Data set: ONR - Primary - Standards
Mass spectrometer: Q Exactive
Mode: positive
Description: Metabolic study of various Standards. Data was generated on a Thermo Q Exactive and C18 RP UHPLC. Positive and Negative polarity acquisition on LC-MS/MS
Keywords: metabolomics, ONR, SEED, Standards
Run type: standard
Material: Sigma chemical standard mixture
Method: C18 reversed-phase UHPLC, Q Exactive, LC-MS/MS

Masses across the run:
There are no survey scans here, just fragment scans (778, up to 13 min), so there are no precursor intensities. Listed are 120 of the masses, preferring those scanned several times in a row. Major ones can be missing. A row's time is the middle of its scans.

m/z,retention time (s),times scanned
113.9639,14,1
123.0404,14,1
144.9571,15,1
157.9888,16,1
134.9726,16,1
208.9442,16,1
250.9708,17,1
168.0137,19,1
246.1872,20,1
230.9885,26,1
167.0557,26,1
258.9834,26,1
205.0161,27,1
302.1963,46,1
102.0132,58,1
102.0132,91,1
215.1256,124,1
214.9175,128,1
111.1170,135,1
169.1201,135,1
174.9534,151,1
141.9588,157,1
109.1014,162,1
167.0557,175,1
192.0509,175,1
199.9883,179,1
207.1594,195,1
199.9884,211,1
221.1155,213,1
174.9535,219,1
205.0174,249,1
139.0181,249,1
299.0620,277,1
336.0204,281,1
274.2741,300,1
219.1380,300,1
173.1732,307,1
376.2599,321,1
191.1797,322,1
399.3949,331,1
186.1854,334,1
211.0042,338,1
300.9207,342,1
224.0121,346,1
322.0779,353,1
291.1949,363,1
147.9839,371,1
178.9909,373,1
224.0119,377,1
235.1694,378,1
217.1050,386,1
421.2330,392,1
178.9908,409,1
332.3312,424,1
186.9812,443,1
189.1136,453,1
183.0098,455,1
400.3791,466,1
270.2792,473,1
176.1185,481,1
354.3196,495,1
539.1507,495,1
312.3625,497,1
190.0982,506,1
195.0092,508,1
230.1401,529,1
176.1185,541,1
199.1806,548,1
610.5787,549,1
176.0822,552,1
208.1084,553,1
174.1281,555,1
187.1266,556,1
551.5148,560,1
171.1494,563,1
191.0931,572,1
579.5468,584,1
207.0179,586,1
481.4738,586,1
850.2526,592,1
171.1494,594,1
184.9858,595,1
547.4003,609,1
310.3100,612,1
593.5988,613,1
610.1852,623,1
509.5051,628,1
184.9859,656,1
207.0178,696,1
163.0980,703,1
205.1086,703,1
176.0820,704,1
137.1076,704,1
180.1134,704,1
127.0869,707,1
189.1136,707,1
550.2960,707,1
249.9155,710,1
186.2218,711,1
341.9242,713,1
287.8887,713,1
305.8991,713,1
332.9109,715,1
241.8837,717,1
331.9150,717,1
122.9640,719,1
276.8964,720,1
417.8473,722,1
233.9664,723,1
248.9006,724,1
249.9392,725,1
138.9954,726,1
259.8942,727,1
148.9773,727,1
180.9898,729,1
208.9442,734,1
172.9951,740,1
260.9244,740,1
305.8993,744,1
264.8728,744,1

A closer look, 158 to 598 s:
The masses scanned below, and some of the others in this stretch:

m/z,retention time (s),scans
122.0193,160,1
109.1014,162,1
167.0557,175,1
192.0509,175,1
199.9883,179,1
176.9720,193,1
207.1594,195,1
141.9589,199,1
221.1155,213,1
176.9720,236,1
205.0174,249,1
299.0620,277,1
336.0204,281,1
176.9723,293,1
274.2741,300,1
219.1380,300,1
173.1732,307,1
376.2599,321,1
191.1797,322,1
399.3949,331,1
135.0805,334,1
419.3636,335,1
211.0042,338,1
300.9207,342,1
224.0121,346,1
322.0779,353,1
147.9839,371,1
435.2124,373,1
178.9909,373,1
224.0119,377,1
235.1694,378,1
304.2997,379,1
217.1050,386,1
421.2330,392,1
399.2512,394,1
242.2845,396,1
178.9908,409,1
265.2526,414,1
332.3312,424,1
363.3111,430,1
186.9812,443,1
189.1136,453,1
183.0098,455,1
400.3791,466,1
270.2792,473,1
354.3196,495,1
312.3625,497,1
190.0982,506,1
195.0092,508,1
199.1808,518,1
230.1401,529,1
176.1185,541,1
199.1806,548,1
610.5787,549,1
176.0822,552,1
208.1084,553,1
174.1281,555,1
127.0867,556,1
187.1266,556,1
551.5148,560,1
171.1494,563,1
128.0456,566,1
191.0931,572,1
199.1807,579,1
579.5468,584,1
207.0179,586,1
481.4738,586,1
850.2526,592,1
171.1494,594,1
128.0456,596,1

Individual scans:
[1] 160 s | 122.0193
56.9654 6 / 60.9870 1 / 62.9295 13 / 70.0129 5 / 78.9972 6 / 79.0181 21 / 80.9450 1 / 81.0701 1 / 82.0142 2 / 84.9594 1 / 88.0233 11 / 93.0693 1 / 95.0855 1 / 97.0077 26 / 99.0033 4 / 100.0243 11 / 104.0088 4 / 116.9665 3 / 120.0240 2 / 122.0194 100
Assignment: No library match. No formula scored well. Mass differences fit H2O to 104.0088.

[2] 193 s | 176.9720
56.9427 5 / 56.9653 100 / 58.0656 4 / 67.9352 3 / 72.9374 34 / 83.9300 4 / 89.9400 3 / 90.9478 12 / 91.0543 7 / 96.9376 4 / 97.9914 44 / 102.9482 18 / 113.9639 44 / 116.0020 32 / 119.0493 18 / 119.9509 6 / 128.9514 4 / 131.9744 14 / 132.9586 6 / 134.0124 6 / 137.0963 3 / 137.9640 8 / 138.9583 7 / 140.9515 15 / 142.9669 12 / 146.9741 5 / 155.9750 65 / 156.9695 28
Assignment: Reads as inorganic or metal-containing ion. (p = 0.80)

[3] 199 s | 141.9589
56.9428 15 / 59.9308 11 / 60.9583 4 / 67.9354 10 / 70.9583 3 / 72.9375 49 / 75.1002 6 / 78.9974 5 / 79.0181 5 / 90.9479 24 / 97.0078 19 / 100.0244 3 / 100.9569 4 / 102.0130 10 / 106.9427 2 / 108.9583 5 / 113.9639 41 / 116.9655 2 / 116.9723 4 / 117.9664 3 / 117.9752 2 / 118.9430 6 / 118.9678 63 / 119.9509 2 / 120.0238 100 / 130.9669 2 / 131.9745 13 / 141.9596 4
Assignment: Reads as inorganic or metal-containing ion. (p = 0.80)

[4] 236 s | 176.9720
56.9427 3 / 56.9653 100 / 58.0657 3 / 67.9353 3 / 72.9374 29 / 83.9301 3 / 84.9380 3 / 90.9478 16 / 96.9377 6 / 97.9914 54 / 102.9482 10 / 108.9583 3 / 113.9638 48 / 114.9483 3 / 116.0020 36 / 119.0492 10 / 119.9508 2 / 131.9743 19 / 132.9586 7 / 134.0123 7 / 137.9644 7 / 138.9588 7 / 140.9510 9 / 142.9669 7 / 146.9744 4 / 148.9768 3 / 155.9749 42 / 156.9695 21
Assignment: Reads as inorganic or metal-containing ion. (p = 0.80)

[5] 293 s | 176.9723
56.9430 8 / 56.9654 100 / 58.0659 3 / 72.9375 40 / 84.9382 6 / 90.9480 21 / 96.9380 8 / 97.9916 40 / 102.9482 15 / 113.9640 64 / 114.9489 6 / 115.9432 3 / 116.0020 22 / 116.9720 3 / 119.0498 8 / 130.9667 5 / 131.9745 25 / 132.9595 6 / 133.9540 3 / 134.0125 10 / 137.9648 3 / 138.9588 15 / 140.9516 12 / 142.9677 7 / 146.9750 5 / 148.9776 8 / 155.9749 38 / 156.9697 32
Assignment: Reads as inorganic or metal-containing ion. (p = 0.80)

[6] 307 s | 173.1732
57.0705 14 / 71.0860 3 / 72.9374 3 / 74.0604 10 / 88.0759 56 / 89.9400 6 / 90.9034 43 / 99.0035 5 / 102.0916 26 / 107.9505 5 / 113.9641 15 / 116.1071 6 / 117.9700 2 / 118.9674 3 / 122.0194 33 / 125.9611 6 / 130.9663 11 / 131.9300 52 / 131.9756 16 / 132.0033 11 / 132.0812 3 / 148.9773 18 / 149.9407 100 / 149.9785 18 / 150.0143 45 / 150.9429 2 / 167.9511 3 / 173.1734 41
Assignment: Ion formula C10H22NO+; adduct and structure open. What was isolated is the M+1 isotope of that ion.

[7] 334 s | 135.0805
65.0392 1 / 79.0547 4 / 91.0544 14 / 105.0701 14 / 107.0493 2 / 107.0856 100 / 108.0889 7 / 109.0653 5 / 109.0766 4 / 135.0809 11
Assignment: Ion formula C9H11O+; adduct and structure open. (p = 1.00). Likely class: Benzene and substituted derivatives.
Peaks:
- 79.0547 = C6H7+ (C3H4O lost)
- 91.0544 = C7H7+ (C2H4O lost)
- 105.0701 = C8H9+ (CH2O lost)
- 107.0856 = C8H11+ (CO lost)
- 109.0653 = C7H9O+ (C2H2 lost)
- 135.0809 = precursor

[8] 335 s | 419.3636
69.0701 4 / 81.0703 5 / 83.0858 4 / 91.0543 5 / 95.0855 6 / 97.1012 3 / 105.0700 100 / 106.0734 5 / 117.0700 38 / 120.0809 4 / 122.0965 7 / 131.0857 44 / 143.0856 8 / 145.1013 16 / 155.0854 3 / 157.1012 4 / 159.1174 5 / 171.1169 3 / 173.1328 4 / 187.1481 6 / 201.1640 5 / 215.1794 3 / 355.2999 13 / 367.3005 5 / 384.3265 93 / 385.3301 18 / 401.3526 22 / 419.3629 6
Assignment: Ion C26H47N2O2+, likely [M+H]+ of C26H46N2O2; structure open. (p = 0.85).
Peaks:
- 69.0701 = C5H9+
- 81.0703 = C6H9+
- 91.0543 = C7H7+
- 95.0855 = C7H11+
- 105.0700 = C8H9+
- 117.0700 = C9H9+
- 122.0965 = C8H12N+
- 131.0857 = C10H11+
- 143.0856 = C11H11+
- 145.1013 = C11H13+
- 157.1012 = C12H13+
- 159.1174 = C12H15+
- 187.1481 = C14H19+
- 201.1640 = C15H21+
- 355.2999 = C25H39O+
- 384.3265 = C26H42NO+ (H2O + NH3 lost)
- 401.3526 = C26H45N2O+ (H2O lost)
- 419.3629 = precursor

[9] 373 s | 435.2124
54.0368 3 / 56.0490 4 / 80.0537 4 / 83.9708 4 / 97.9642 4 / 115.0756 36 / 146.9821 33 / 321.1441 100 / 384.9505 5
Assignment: Ion C18H37NaO8P+, likely [M+Na]+ of C18H37O8P; structure open. (p = 0.96).
Chance of each structure for C18H37O8P [M+Na]+:
- 0.11 bis(2-butoxyethyl) 2-(4-oxobutoxy)ethyl phosphate, CCCCOCCOP(=O)(OCCOCCCC)OCCOCCCC=O
- 0.08 CCCCOCCOP(=O)(OCCOCCCC)OCCOC(=O)CCC (in silico)
- 0.03 CCCCOCCOP(=O)(OCCOCCCC)OCCOC(=O)C(C)C (in silico)
- 0.78 something else
Peaks:
- 115.0756 = C6H11O2+
- 146.9821 = C2H5NaO4P+
- 321.1441 = C12H27NaO6P+ (C6H10O2 lost)

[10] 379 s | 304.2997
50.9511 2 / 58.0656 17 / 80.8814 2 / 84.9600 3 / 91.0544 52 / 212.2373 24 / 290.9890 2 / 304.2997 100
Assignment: Benzododecinium, CCCCCCCCCCCC[N+](C)(C)Cc1ccccc1 or a close isomer (C21H38N, [M]+). (p = 0.97).
Peaks:
- 58.0656 = C3H8N+
- 91.0544 = C7H7+
- 212.2373 = C14H30N+ (C7H8 lost)
- 304.2997 = precursor

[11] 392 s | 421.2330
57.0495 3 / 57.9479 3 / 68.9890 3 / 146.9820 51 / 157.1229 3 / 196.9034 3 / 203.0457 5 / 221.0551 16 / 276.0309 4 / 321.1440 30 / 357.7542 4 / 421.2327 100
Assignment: Ion C18H39NaO7P+, likely [M+Na]+ of C18H39O7P; structure open. (p = 0.98).
Chance of each structure for C18H39O7P [M+Na]+:
- 0.17 Tri(butoxyethyl)phosphate, CCCCOCCOP(=O)(OCCOCCCC)OCCOCCCC
- 0.83 something else
Peaks:
- 146.9820 = C2H5NaO4P+
- 157.1229 = C9H17O2+
- 221.0551 = C6H15NaO5P+
- 321.1440 = C12H27NaO6P+ (C6H12O lost)
- 421.2327 = precursor

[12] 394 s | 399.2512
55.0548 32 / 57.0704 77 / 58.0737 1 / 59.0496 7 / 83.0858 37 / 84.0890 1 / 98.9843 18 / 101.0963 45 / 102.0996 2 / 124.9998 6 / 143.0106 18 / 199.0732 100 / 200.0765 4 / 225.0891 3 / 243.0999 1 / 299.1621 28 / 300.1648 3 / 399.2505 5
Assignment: Appears at about the same time as scan 11, and together they fit one molecule, C18H39O7P, as [M+Na]+ there and [M+H]+ here. C18H39O7P, seen as [M+H]+; assigned to Tri(butoxyethyl)phosphate, CCCCOCCOP(=O)(OCCOCCCC)OCCOCCCC. (p = 0.97).
Chance of each structure for C18H39O7P [M+H]+:
- 0.97 Tri(butoxyethyl)phosphate, CCCCOCCOP(=O)(OCCOCCCC)OCCOCCCC
- 0.03 something else
Peaks:
- 55.0548 = C4H7+
- 57.0704 = C4H9+
- 59.0496 = C3H7O+
- 83.0858 = C6H11+
- 98.9843 = H4O4P+
- 101.0963 = C6H13O+
- 124.9998 = C2H6O4P+
- 143.0106 = C2H8O5P+
- 199.0732 = C6H16O5P+
- 299.1621 = C12H28O6P+ (C6H12O lost)
- 399.2505 = precursor

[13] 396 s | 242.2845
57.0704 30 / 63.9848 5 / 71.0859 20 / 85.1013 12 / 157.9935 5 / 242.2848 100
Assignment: Ion formula C16H36N+; adduct and structure open. (p = 1.00).
Peaks:
- 57.0704 = C4H9+ (C12H27N lost)
- 71.0859 = C5H11+ (C11H25N lost)
- 85.1013 = C6H13+ (C10H23N lost)
- 242.2848 = precursor

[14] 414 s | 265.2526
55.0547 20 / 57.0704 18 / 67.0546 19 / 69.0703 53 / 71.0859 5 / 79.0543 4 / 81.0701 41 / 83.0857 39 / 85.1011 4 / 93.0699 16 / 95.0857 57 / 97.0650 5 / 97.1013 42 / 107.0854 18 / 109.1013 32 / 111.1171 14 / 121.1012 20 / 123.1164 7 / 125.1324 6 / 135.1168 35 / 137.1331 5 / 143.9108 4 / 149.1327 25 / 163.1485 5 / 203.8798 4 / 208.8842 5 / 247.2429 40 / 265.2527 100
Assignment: Lipid FA 18:1 (C18H34O2, [M+H-H2O]+), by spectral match. Double-bond position and branching are not determined.
Peaks:
- 55.0547 = C4H7+
- 57.0704 = C4H9+
- 67.0546 = C5H7+ (C13H26O lost)
- 69.0703 = C5H9+ (C13H24O lost)
- 71.0859 = C5H11+ (C13H22O lost)
- 79.0543 = C6H7+ (C12H26O lost)
- 81.0701 = C6H9+ (C12H24O lost)
- 83.0857 = C6H11+ (C12H22O lost)
- 85.1011 = C6H13+ (C12H20O lost)
- 93.0699 = C7H9+ (C11H24O lost)
- 95.0857 = C7H11+ (C11H22O lost)
- 97.0650 = C6H9O+ (C12H24 lost)
- 97.1013 = C7H13+ (C11H20O lost)
- 107.0854 = C8H11+ (C10H22O lost)
- 109.1013 = C8H13+ (C10H20O lost)
- 111.1171 = C8H15+ (C10H18O lost)
- 121.1012 = C9H13+ (C9H20O lost)
- 123.1164 = C9H15+ (C9H18O lost)
- 125.1324 = C9H17+ (C9H16O lost)
- 135.1168 = C10H15+ (C8H18O lost)
- 137.1331 = C10H17+ (C8H16O lost)
- 149.1327 = C11H17+ (C7H16O lost)
- 163.1485 = C12H19+ (C6H14O lost)
- 247.2429 = C18H31+ (H2O lost)
- 265.2527 = precursor

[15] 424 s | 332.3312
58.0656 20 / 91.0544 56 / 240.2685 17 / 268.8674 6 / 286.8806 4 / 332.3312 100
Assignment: Benzyl-dimethyl-tetradecylammonium, CCCCCCCCCCCCCC[N+](C)(C)Cc1ccccc1 or a close isomer (C23H42N, [M]+). (p = 0.95).
Peaks:
- 58.0656 = C3H8N+
- 91.0544 = C7H7+
- 240.2685 = C16H34N+ (C7H8 lost)
- 332.3312 = precursor

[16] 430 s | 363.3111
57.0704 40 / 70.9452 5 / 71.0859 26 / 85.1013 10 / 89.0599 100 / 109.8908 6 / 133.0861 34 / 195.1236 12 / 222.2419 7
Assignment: C20H42O5, [M+H]+: 3,6,9,12-Tetraoxatetracosan-1-ol or an isomer (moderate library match). CCCCCCCCCCCCOCCOCCOCCOCCO The spectrum does not place double bonds or branches.
Peaks:
- 57.0704 = C4H9+
- 71.0859 = C5H11+
- 85.1013 = C6H13+
- 195.1236 = C8H19O5+ (C12H24 lost)

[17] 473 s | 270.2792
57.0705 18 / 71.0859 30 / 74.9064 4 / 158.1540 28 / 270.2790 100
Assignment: Ion C17H36NO+, likely [M+H]+ of C17H35NO; structure open. (p = 0.97).
Chance of each structure for C17H35NO [M+H]+:
- 0.28 N,N-bis(2-ethylhexyl)formamide, CCCCC(CC)CN(C=O)CC(CC)CCCC
- 0.06 N,N-dioctylformamide, CCCCCCCCN(C=O)CCCCCCCC
- 0.04 N-octylnonanamide, CCCCCCCCNC(=O)CCCCCCCC
- 0.62 something else
Peaks:
- 57.0705 = C4H9+
- 71.0859 = C5H11+ (C12H25NO lost)
- 158.1540 = C9H20NO+ (C8H16 lost)
- 270.2790 = precursor

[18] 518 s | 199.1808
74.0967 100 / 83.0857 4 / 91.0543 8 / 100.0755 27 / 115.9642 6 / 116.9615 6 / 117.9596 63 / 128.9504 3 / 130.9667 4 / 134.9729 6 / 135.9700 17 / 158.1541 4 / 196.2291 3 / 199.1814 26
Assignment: Ion C11H23N2O+, likely [M+H]+ of C11H22N2O; structure open. (p = 0.94).
Chance of each structure for C11H22N2O [M+H]+:
- 0.38 3-cyclohexyl-1,1-diethylurea, CCN(CC)C(=O)NC1CCCCC1
- 0.62 something else
Peaks:
- 74.0967 = C4H12N+ (C7H11NO lost)
- 91.0543 = C7H7+
- 100.0755 = C5H10NO+ (C6H13N lost)
- 158.1541 = C9H20NO+ (C2H3N lost)
- 199.1814 = precursor

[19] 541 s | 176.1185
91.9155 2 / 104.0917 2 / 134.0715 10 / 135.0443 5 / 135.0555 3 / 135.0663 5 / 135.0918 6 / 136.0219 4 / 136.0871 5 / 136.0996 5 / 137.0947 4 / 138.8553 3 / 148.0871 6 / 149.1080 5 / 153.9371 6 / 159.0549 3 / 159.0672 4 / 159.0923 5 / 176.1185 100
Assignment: Ion formula C10H14N3+; adduct and structure open. (p = 0.95).
Peaks:
- 134.0715 = C7H8N3+ (C3H6 lost)
- 135.0918 = C8H11N2+ (C2H3N lost)
- 136.0871 = C7H10N3+ (C3H4 lost)
- 136.0996 = C8H12N2+•
- 137.0947 = C7H11N3+•
- 148.0871 = C8H10N3+ (C2H4 lost)
- 149.1080 = C9H13N2+ (HCN lost)
- 159.0923 = C10H11N2+ (NH3 lost)
- 176.1185 = precursor

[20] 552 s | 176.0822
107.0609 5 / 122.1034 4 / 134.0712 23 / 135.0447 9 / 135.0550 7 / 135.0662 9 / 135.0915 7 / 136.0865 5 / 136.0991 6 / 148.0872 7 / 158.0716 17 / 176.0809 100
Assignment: Ion formula C9H10N3O+; adduct and structure open. (p = 1.00).
Peaks:
- 107.0609 = C6H7N2+ (C3H3NO lost)
- 134.0712 = C7H8N3+ (C2H2O lost)
- 135.0550 = C7H7N2O+ (C2H3N lost)
- 148.0872 = C8H10N3+ (CO lost)
- 158.0716 = C9H8N3+ (H2O lost)
- 176.0809 = precursor

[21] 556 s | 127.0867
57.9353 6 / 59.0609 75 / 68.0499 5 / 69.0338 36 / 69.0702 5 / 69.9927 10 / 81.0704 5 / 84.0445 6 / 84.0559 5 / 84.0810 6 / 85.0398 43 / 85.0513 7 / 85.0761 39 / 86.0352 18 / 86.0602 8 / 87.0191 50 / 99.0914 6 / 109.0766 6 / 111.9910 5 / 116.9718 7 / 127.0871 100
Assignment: Ion C6H11N2O+, likely [M+H]+ of C6H10N2O; structure open. (p = 0.93).
Chance of each structure for C6H10N2O [M+H]+:
- 0.50 2,4-dimethyl-4,5-dihydro-1H-pyrimidin-6-one, CC1=NC(C)CC(=O)N1
- 0.50 something else
Peaks:
- 59.0609 = C2H7N2+ (C4H4O lost)
- 68.0499 = C4H6N+ (C2H5NO lost)
- 69.0338 = C4H5O+ (C2H6N2 lost)
- 69.0702 = C5H9+ (CH2N2O lost)
- 84.0445 = C4H6NO+ (C2H5N lost)
- 84.0810 = C5H10N+ (HNCO lost)
- 85.0398 = C3H5N2O+ (C3H6 lost)
- 85.0761 = C4H9N2+ (C2H2O lost)
- 86.0602 = C4H8NO+ (C2H3N lost)
- 99.0914 = C5H11N2+ (CO lost)
- 109.0766 = C6H9N2+ (H2O lost)
- 127.0871 = precursor

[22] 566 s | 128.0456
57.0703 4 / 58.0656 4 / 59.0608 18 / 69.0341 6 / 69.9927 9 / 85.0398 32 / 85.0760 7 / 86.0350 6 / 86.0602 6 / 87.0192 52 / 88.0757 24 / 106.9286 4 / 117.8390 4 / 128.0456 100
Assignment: Ion formula C4H6N3O2+; adduct and structure open. (p = 1.00).
Peaks:
- 69.9927 = C2NO2+ (C2H6N2 lost)
- 85.0398 = C3H5N2O+ (HNCO lost)
- 87.0192 = C2H3N2O2+ (C2H3N lost)
- 128.0456 = precursor

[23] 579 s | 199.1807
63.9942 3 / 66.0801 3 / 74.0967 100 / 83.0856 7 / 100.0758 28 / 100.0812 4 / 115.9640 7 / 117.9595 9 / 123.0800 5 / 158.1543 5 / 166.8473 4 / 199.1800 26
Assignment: Ion C11H23N2O+, likely [M+H]+ of C11H22N2O; structure open. (p = 0.94).
Chance of each structure for C11H22N2O [M+H]+:
- 0.19 3-cyclohexyl-1,1-diethylurea, CCN(CC)C(=O)NC1CCCCC1
- 0.81 something else
Peaks:
- 74.0967 = C4H12N+ (C7H11NO lost)
- 83.0856 = C6H11+ (C5H12N2O lost)
- 100.0758 = C5H10NO+ (C6H13N lost)
- 158.1543 = C9H20NO+ (C2H3N lost)
- 199.1800 = precursor

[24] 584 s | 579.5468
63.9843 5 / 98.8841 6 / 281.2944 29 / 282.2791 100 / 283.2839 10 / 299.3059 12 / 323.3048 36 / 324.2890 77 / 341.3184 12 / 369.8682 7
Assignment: Ion C36H71N2O3+, likely [M+H]+ of C36H70N2O3; structure open. (p = 0.96).
Chance of each structure for C36H70N2O3 [M+H]+:
- 0.22 CCCCCCCCCCCCCCCC(=O)NCCN(C(C)=O)C(=O)CCCCCCCCCCCCCCC (in silico)
- 0.78 something else
Peaks:
- 281.2944 = C18H37N2+
- 282.2791 = C18H36NO+
- 299.3059 = C18H39N2O+
- 323.3048 = C20H39N2O+
- 324.2890 = C20H38NO2+

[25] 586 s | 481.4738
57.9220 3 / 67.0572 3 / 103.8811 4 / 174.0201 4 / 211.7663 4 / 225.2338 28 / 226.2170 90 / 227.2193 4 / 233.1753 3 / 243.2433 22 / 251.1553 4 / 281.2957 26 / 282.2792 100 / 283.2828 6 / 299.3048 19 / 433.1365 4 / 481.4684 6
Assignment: Ion C30H61N2O2+, likely [M+H]+ of C30H60N2O2; structure open. (p = 0.96).
Chance of each structure for C30H60N2O2 [M+H]+:
- 0.18 CCCCCCCCCCCCCCCC(=O)NCCNC(=O)CCCCCCCCCCC (in silico)
- 0.82 something else
Peaks:
- 225.2338 = C14H29N2+
- 226.2170 = C14H28NO+
- 243.2433 = C14H31N2O+
- 281.2957 = C18H37N2+
- 282.2792 = C18H36NO+ (C12H25NO lost)
- 299.3048 = C18H39N2O+ (C12H22O lost)
- 481.4684 = precursor

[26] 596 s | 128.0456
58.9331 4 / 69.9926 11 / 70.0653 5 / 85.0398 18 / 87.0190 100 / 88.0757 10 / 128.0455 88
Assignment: Ion formula C4H6N3O2+; adduct and structure open. (p = 1.00).
Peaks:
- 69.9926 = C2NO2+ (C2H6N2 lost)
- 85.0398 = C3H5N2O+ (HNCO lost)
- 87.0190 = C2H3N2O2+ (C2H3N lost)
- 128.0455 = precursor

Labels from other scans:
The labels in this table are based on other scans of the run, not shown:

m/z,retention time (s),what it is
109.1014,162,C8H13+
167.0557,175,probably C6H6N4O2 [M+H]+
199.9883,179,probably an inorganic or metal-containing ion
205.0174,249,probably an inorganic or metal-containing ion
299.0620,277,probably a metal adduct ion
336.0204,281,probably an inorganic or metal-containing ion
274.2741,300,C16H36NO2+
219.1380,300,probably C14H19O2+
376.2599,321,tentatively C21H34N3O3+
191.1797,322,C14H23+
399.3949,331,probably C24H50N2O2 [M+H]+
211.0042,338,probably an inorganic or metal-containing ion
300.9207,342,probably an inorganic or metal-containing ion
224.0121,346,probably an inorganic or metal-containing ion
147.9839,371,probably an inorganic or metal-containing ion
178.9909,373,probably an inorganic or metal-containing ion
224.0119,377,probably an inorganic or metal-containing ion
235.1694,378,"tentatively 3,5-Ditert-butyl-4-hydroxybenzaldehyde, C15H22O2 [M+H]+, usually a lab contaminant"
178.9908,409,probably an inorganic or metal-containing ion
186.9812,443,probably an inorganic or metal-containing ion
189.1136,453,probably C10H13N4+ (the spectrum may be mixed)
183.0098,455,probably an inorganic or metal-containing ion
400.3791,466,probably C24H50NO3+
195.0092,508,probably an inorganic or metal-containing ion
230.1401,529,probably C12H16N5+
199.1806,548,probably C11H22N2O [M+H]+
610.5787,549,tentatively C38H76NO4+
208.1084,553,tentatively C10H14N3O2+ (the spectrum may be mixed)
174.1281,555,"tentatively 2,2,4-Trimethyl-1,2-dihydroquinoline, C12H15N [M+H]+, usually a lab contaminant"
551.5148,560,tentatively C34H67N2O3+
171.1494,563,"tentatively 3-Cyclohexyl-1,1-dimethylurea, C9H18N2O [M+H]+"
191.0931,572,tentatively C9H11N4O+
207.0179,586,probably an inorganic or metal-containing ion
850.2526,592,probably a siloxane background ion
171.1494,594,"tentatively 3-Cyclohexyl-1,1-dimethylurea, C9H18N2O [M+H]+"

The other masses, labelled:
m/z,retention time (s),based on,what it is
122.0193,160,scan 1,unlabelled
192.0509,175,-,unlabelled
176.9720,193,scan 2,probably an inorganic or metal-containing ion
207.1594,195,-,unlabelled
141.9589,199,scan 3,probably an inorganic or metal-containing ion
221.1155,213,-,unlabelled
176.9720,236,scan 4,probably an inorganic or metal-containing ion
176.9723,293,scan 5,probably an inorganic or metal-containing ion
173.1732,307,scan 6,perhaps an isotope peak of C10H22NO+
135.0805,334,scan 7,C9H11O+
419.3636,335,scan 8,probably C26H46N2O2 [M+H]+
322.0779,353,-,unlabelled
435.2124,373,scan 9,probably C18H37O8P [M+Na]+
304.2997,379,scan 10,"Benzododecinium or an isomer, C21H38N [M]+, usually a lab contaminant"
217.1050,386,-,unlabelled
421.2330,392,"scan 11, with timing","probably [M+Na]+ of the molecule that gives 399.2512 (Tri(butoxyethyl)phosphate), usually a lab contaminant"
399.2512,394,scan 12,"Tri(butoxyethyl)phosphate, C18H39O7P [M+H]+, usually a lab contaminant"
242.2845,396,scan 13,C16H36N+
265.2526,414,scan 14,"putatively FA 18:1, C18H34O2 [M+H-H2O]+"
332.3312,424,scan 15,"Benzyl-dimethyl-tetradecylammonium or an isomer, C23H42N [M]+, usually a lab contaminant"
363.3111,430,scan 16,"tentatively 3,6,9,12-Tetraoxatetracosan-1-ol or an isomer, C20H42O5 [M+H]+, usually a lab contaminant"
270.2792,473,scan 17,probably C17H35NO [M+H]+
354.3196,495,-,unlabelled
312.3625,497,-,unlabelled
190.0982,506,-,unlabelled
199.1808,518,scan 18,probably C11H22N2O [M+H]+
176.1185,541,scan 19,C10H14N3+
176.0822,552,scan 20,C9H10N3O+
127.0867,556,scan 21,probably C6H10N2O [M+H]+
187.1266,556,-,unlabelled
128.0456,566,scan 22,C4H6N3O2+
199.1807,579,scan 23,probably C11H22N2O [M+H]+
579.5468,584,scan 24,probably C36H70N2O3 [M+H]+
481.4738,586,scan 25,probably C30H60N2O2 [M+H]+
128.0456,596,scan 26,C4H6N3O2+

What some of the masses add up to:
- At 394 s, 2 masses probably come from one molecule, Tri(butoxyethyl)phosphate (C18H39O7P), usually a lab contaminant: 399.2512 [M+H]+ and 421.2330 [M+Na]+.